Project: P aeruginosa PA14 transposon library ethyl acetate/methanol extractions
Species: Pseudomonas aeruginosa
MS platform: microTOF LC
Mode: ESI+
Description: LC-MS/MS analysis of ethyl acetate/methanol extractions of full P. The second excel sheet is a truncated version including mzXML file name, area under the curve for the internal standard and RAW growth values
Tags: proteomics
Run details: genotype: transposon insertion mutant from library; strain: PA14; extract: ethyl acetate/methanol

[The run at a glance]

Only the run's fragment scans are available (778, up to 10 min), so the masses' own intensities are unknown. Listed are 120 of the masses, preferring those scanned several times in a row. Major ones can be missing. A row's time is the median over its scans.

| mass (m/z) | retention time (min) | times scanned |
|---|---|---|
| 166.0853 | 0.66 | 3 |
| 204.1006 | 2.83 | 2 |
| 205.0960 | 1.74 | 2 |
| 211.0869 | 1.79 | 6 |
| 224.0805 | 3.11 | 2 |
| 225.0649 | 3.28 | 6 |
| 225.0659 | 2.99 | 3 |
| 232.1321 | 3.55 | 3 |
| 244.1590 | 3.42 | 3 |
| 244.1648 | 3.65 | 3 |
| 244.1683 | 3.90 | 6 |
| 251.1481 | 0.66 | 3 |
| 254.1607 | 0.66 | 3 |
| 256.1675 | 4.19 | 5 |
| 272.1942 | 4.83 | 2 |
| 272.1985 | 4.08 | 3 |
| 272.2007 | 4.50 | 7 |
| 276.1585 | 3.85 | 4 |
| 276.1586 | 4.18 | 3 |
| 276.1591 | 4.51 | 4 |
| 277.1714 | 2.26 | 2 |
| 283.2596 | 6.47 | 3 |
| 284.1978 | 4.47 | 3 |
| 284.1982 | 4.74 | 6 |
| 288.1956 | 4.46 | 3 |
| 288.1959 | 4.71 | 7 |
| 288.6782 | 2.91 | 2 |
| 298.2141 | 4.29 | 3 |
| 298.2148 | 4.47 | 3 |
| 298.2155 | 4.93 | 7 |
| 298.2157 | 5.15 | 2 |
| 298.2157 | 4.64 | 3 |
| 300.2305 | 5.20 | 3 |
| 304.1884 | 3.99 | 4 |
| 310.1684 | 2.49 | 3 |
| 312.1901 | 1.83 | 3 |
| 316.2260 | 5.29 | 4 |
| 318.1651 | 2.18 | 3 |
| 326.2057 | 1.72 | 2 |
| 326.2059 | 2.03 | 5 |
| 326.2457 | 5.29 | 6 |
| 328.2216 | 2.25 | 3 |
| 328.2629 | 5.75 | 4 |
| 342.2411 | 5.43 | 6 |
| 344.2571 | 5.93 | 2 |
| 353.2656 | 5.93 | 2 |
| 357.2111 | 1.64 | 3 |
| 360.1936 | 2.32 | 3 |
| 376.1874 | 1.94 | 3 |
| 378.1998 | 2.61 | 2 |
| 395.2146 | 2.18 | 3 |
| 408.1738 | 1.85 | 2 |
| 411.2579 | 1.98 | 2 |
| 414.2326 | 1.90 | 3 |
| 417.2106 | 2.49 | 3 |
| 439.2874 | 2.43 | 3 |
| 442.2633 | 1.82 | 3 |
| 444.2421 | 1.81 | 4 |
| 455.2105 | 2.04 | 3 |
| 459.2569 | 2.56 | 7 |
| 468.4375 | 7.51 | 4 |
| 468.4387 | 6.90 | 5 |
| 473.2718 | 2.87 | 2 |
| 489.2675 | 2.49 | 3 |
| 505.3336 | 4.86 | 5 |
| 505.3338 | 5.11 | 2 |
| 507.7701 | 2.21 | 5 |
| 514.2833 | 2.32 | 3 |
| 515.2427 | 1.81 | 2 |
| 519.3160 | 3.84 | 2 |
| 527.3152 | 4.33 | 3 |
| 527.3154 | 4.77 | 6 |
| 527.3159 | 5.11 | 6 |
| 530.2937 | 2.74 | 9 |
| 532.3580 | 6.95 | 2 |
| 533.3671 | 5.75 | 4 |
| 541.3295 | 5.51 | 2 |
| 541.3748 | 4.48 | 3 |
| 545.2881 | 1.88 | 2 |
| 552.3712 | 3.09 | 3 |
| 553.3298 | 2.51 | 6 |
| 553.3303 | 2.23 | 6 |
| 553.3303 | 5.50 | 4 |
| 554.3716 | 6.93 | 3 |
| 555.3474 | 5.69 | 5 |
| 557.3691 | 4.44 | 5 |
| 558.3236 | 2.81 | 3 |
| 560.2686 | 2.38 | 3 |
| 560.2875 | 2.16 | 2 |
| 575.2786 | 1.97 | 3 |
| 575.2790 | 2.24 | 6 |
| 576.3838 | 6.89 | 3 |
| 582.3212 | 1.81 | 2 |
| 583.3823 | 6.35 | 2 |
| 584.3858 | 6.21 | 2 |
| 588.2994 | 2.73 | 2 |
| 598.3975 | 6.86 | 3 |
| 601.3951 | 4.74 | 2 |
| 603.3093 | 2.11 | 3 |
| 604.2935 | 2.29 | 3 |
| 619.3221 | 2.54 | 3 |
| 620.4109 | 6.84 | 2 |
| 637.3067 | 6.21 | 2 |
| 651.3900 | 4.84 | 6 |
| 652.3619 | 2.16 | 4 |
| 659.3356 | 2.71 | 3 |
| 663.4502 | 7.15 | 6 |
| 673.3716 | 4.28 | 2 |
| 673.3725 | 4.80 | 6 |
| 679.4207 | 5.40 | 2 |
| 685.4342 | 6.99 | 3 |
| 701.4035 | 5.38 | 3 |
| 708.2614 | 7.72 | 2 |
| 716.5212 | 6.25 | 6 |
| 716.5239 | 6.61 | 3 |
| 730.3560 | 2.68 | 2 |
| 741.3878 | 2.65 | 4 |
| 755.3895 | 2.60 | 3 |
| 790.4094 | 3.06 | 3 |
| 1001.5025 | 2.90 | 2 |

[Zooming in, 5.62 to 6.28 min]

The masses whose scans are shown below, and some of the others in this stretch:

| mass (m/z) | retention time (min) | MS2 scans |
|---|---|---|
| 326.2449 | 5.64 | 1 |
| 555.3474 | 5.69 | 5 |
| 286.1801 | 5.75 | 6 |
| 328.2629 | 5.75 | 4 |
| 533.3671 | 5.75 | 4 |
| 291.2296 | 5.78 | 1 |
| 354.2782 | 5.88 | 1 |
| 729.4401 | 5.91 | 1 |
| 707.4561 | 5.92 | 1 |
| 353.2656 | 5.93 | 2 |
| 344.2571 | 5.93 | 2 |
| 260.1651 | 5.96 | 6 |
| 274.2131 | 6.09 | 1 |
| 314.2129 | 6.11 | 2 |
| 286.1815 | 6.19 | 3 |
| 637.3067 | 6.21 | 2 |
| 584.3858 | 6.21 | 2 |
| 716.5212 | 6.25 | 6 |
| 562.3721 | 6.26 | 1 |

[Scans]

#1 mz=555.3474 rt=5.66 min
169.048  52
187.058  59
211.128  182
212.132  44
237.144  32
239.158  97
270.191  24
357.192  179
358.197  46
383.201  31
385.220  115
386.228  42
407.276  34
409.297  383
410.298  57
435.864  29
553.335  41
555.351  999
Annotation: [M+Na]+ of C28H52O9; a weak lead is CCCCCCCCCC(CC(=O)O)OC(=O)CC(CCCCCCC)OC1OC(C)C(O)C(O)C1O or something close to it. Estimated probability 0.51. Likely class: Fatty Acyls.
Structure candidates for C28H52O9 [M+Na]+, most likely first: 40% CCCCCCCCCC(CC(=O)O)OC(=O)CC(CCCCCCC)OC1OC(C)C(O)C(O)C1O; 15% CCCCCCCCCC(CC(=O)OC(CCCCCCC)CC(=O)O)OC1OC(C)C(O)C(O)C1O; 45% other
Assigned peaks: 211.128 C10H20NaO3+; 237.144 C12H22NaO3+; 383.201 C18H32NaO7+; 407.276 C22H40NaO5+; 409.297 C24H41O5+; 555.351 C28H52NaO9+ (precursor)

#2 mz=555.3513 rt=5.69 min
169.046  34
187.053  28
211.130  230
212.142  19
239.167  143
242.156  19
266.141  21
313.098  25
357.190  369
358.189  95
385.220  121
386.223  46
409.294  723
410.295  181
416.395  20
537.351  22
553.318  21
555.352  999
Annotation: [M+Na]+ of C28H52O9; a weak lead is CCCCCCCCCC(CC(=O)O)OC(=O)CC(CCCCCCC)OC1OC(C)C(O)C(O)C1O or something close to it. Estimated probability 0.52. Likely class: Fatty Acyls.
Structure candidates for C28H52O9 [M+Na]+, most likely first: 40% CCCCCCCCCC(CC(=O)O)OC(=O)CC(CCCCCCC)OC1OC(C)C(O)C(O)C1O; 15% CCCCCCCCCC(CC(=O)OC(CCCCCCC)CC(=O)O)OC1OC(C)C(O)C(O)C1O; 45% other
Assigned peaks: 169.046 C6H10NaO4+; 211.130 C10H20NaO3+; 239.167 C14H23O3+; 555.352 C28H52NaO9+ (precursor)

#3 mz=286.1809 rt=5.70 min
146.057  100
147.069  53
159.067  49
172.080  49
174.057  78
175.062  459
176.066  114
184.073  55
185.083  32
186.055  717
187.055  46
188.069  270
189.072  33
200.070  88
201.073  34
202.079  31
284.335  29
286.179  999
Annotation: Probably not a sample metabolite as such: calcium adduct ion, CaC15H29NNa+. Estimated probability 0.79.

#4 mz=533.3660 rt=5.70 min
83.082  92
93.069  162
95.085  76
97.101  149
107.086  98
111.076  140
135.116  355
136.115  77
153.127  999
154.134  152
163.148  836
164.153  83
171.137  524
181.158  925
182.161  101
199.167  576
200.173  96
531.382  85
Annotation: Appears at about the same time as scan 1, and together they fit one molecule, C28H52O9, as [M+Na]+ there and [M+H]+ here. Going by this scan only: [M+H]+ of C28H52O9; a weak lead is CCCCCCCCCC(CC(=O)OC(CCCCCCC)CC(=O)O)OC1OC(C)C(O)C(O)C1O or something close to it. Estimated probability 0.52. Likely class: Fatty Acyls.
Structure candidates for C28H52O9 [M+H]+, most likely first: 26% CCCCCCCCCC(CC(=O)OC(CCCCCCC)CC(=O)O)OC1OC(C)C(O)C(O)C1O; 18% CCCCCCCCCC(CC(=O)O)OC(=O)CC(CCCCCCC)OC1OC(C)C(O)C(O)C1O; 56% other
Assigned peaks: 93.069 C7H9+; 95.085 C7H11+; 97.101 C7H13+; 107.086 C8H11+; 135.116 C10H15+; 153.127 C10H17O+; 163.148 C12H19+; 171.137 C10H19O2+; 181.158 C12H21O+; 199.167 C12H23O2+

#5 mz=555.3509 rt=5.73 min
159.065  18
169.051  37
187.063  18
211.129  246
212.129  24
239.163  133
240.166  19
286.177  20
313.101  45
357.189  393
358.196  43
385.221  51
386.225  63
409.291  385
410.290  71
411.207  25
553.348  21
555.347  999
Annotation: [M+Na]+ of C28H52O9; a weak lead is CCCCCCCCCC(CC(=O)O)OC(=O)CC(CCCCCCC)OC1OC(C)C(O)C(O)C1O or something close to it. Estimated probability 0.52. Likely class: Fatty Acyls.
Structure candidates for C28H52O9 [M+Na]+, most likely first: 40% CCCCCCCCCC(CC(=O)O)OC(=O)CC(CCCCCCC)OC1OC(C)C(O)C(O)C1O; 15% CCCCCCCCCC(CC(=O)OC(CCCCCCC)CC(=O)O)OC1OC(C)C(O)C(O)C1O; 45% other
Assigned peaks: 159.065 C7H11O4+; 169.051 C8H9O4+; 211.129 C10H20NaO3+; 409.291 C22H42NaO5+; 555.347 C28H52NaO9+ (precursor)

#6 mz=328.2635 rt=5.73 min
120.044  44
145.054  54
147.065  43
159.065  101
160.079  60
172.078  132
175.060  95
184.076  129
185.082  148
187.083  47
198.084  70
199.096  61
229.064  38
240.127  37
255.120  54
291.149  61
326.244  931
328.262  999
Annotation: Best ion formula, uncertain: C22H34NO+. This scan alone may not settle the call. Some main peaks are unassigned, so the spectrum may be mixed.

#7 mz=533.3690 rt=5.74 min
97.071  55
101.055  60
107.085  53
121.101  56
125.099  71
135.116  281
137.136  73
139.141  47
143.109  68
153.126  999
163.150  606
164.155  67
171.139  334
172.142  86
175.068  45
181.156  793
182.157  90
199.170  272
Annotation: Elutes with scan 1, and together they fit one molecule, C28H52O9, as [M+Na]+ there and [M+H]+ here. Without that clue: [M+H]+ of C28H52O9; a weak lead is CCCCCCCCCC(CC(=O)OC(CCCCCCC)CC(=O)O)OC1OC(C)C(O)C(O)C1O or something close to it. Estimated probability 0.52. Likely class: Fatty Acyls.
Structure candidates for C28H52O9 [M+H]+, most likely first: 26% CCCCCCCCCC(CC(=O)OC(CCCCCCC)CC(=O)O)OC1OC(C)C(O)C(O)C1O; 18% CCCCCCCCCC(CC(=O)O)OC(=O)CC(CCCCCCC)OC1OC(C)C(O)C(O)C1O; 56% other
Assigned peaks: 107.085 C8H11+; 121.101 C9H13+; 135.116 C10H15+; 153.126 C10H17O+; 163.150 C12H19+; 171.139 C10H19O2+; 199.170 C12H23O2+

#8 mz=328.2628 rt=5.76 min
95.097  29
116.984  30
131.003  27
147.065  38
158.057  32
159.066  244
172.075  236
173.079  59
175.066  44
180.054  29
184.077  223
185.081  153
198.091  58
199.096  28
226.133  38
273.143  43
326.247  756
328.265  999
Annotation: Best ion formula, uncertain: C22H34NO+. This scan alone may not settle the call.

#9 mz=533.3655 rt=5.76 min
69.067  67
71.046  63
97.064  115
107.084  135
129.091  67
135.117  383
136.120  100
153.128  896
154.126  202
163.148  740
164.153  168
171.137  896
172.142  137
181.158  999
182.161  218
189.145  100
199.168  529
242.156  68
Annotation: Comes out with scan 1, and together they fit one molecule, C28H52O9, as [M+Na]+ there and [M+H]+ here. Without that clue: [M+H]+ of C28H52O9; a weak lead is CCCCCCCCCC(CC(=O)OC(CCCCCCC)CC(=O)O)OC1OC(C)C(O)C(O)C1O or something close to it. Estimated probability 0.52. Likely class: Fatty Acyls.
Structure candidates for C28H52O9 [M+H]+, most likely first: 26% CCCCCCCCCC(CC(=O)OC(CCCCCCC)CC(=O)O)OC1OC(C)C(O)C(O)C1O; 18% CCCCCCCCCC(CC(=O)O)OC(=O)CC(CCCCCCC)OC1OC(C)C(O)C(O)C1O; 56% other
Assigned peaks: 97.064 C6H9O+; 107.084 C8H11+; 129.091 C7H13O2+; 135.117 C10H15+; 153.128 C10H17O+; 163.148 C12H19+; 171.137 C10H19O2+; 181.158 C12H21O+; 199.168 C12H23O2+

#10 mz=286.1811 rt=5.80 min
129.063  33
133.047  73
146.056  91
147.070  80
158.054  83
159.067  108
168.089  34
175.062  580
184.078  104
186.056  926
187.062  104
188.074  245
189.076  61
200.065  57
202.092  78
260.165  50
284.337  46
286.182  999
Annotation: Probably not a sample metabolite as such: calcium adduct ion, CaC15H29NNa+. Estimated probability 0.79.

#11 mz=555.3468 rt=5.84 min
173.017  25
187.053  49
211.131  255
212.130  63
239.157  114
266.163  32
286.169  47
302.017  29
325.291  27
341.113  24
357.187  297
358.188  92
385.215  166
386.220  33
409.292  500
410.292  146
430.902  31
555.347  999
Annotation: [M+Na]+ of C28H52O9; a weak lead is CCCCCCCCCC(CC(=O)O)OC(=O)CC(CCCCCCC)OC1OC(C)C(O)C(O)C1O or something close to it. Estimated probability 0.51.
Structure candidates for C28H52O9 [M+Na]+, most likely first: 33% CCCCCCCCCC(CC(=O)O)OC(=O)CC(CCCCCCC)OC1OC(C)C(O)C(O)C1O; 13% CCCCCCCCCC(CC(=O)OC(CCCCCCC)CC(=O)O)OC1OC(C)C(O)C(O)C1O; 54% other
Assigned peaks: 409.292 C22H42NaO5+; 555.347 C28H52NaO9+ (precursor)

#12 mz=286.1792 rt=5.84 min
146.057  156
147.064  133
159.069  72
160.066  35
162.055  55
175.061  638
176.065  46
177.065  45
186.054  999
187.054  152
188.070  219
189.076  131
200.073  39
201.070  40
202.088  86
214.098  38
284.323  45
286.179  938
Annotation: Probably not a sample metabolite as such: calcium adduct ion, CaC15H29NNa+. Estimated probability 0.79.

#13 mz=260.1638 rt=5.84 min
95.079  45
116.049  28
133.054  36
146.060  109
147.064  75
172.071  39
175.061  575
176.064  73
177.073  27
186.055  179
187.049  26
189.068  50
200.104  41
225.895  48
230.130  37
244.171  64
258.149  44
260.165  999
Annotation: C16H22NO2+; most likely C16H21NO2 as [M+H]+. No structure assigned. Estimated probability 0.75.
Structure candidates for C16H21NO2 [M+H]+, most likely first: 37% 2-heptyl-3-hydroxy-4(1H)-Quinolone, CCCCCCCc1nc2ccccc2c(O)c1O; 63% other
Assigned peaks: 116.049 C8H6N+; 146.060 C9H8NO+; 260.165 C16H22NO2+ (precursor)

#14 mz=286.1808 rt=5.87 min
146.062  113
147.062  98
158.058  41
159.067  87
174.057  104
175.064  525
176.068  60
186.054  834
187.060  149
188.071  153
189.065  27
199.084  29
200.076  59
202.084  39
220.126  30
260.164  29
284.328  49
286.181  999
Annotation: Probably not a sample metabolite as such: calcium adduct ion, CaC15H29NNa+. Estimated probability 0.79.

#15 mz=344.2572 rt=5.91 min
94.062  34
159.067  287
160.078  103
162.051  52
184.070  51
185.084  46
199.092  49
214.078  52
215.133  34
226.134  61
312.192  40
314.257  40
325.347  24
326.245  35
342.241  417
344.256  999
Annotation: Best ion formula, uncertain: C22H34NO2+. This scan alone may not settle the call.

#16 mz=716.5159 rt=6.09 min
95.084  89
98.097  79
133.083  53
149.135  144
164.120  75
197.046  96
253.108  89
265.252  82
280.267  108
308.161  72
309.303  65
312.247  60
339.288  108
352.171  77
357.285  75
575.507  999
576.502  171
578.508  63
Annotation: Best ion formula, uncertain: C39H75NO8P+. Estimated probability 0.90. Likely class: Glycerophospholipids.
Assigned peaks: 95.084 C7H11+; 98.097 C6H12N+; 197.046 C9H9O5+; 253.108 C13H17O5+; 265.252 C18H33O+; 308.161 C13H27NO5P+; 339.288 C21H39O3+; 575.507 C37H67O4+; 576.502 C36H66NO4+

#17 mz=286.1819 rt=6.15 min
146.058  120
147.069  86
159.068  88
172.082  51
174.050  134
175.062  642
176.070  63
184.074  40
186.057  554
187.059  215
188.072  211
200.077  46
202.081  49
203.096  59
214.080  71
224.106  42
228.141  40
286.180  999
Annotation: Probably not a sample metabolite as such: calcium adduct ion, CaC15H29NNa+. Estimated probability 0.79.

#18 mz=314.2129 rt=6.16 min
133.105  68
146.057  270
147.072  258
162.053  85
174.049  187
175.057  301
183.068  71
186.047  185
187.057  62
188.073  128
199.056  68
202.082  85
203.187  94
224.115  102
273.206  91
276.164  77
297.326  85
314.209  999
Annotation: Best ion formula, uncertain: C20H28NO2+. This scan alone may not settle the call. Some main peaks are unassigned, so the spectrum may be mixed.

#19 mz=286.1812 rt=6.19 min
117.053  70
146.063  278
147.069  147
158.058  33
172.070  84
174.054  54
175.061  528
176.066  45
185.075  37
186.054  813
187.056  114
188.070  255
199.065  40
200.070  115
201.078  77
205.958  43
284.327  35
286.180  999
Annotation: Probably not a sample metabolite as such: calcium adduct ion, CaC15H29NNa+. Estimated probability 0.79.

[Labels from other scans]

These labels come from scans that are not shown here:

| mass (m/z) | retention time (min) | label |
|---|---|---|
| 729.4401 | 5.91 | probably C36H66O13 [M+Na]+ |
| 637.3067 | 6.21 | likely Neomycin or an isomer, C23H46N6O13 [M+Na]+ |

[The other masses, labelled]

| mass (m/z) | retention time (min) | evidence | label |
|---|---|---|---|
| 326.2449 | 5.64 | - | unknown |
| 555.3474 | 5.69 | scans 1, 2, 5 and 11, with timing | tentatively CCCCCCCCCC(CC(=O)O)OC(=O)CC(CCCCCCC)OC1OC(C)C(O)C(O)C1O or an isomer, C28H52O9 [M+Na]+, though it may just be [M+Na]+ of the molecule that gives 533.3671 (C28H52O9) |
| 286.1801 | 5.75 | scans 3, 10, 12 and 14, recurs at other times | probably a calcium adduct ion (perhaps background, or a peak's tail) |
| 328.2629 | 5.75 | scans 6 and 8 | tentatively C22H34NO+ (the spectrum may be mixed) |
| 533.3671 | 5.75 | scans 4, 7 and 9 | tentatively CCCCCCCCCC(CC(=O)OC(CCCCCCC)CC(=O)O)OC1OC(C)C(O)C(O)C1O or an isomer, C28H52O9 [M+H]+ |
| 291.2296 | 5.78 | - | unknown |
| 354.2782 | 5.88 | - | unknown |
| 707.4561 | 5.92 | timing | probably [M+H]+ of the molecule that gives 729.4401 (C36H66O13) |
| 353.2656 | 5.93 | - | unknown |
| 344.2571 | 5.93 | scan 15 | tentatively C22H34NO2+ |
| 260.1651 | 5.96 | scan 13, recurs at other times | probably C16H21NO2 [M+H]+ (perhaps background, or a peak's tail) |
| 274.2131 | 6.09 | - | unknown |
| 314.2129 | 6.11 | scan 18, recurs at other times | tentatively C20H28NO2+ (the spectrum may be mixed) (perhaps background, or a peak's tail) |
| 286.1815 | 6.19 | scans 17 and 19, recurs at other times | probably a calcium adduct ion (perhaps background, or a peak's tail) |
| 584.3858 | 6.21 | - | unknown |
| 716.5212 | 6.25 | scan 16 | tentatively C39H75NO8P+ |
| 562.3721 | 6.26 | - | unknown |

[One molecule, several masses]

- At 5.91 min, 2 masses probably come from one molecule, C36H66O13: 729.4401 [M+Na]+ and 707.4561 [M+H]+.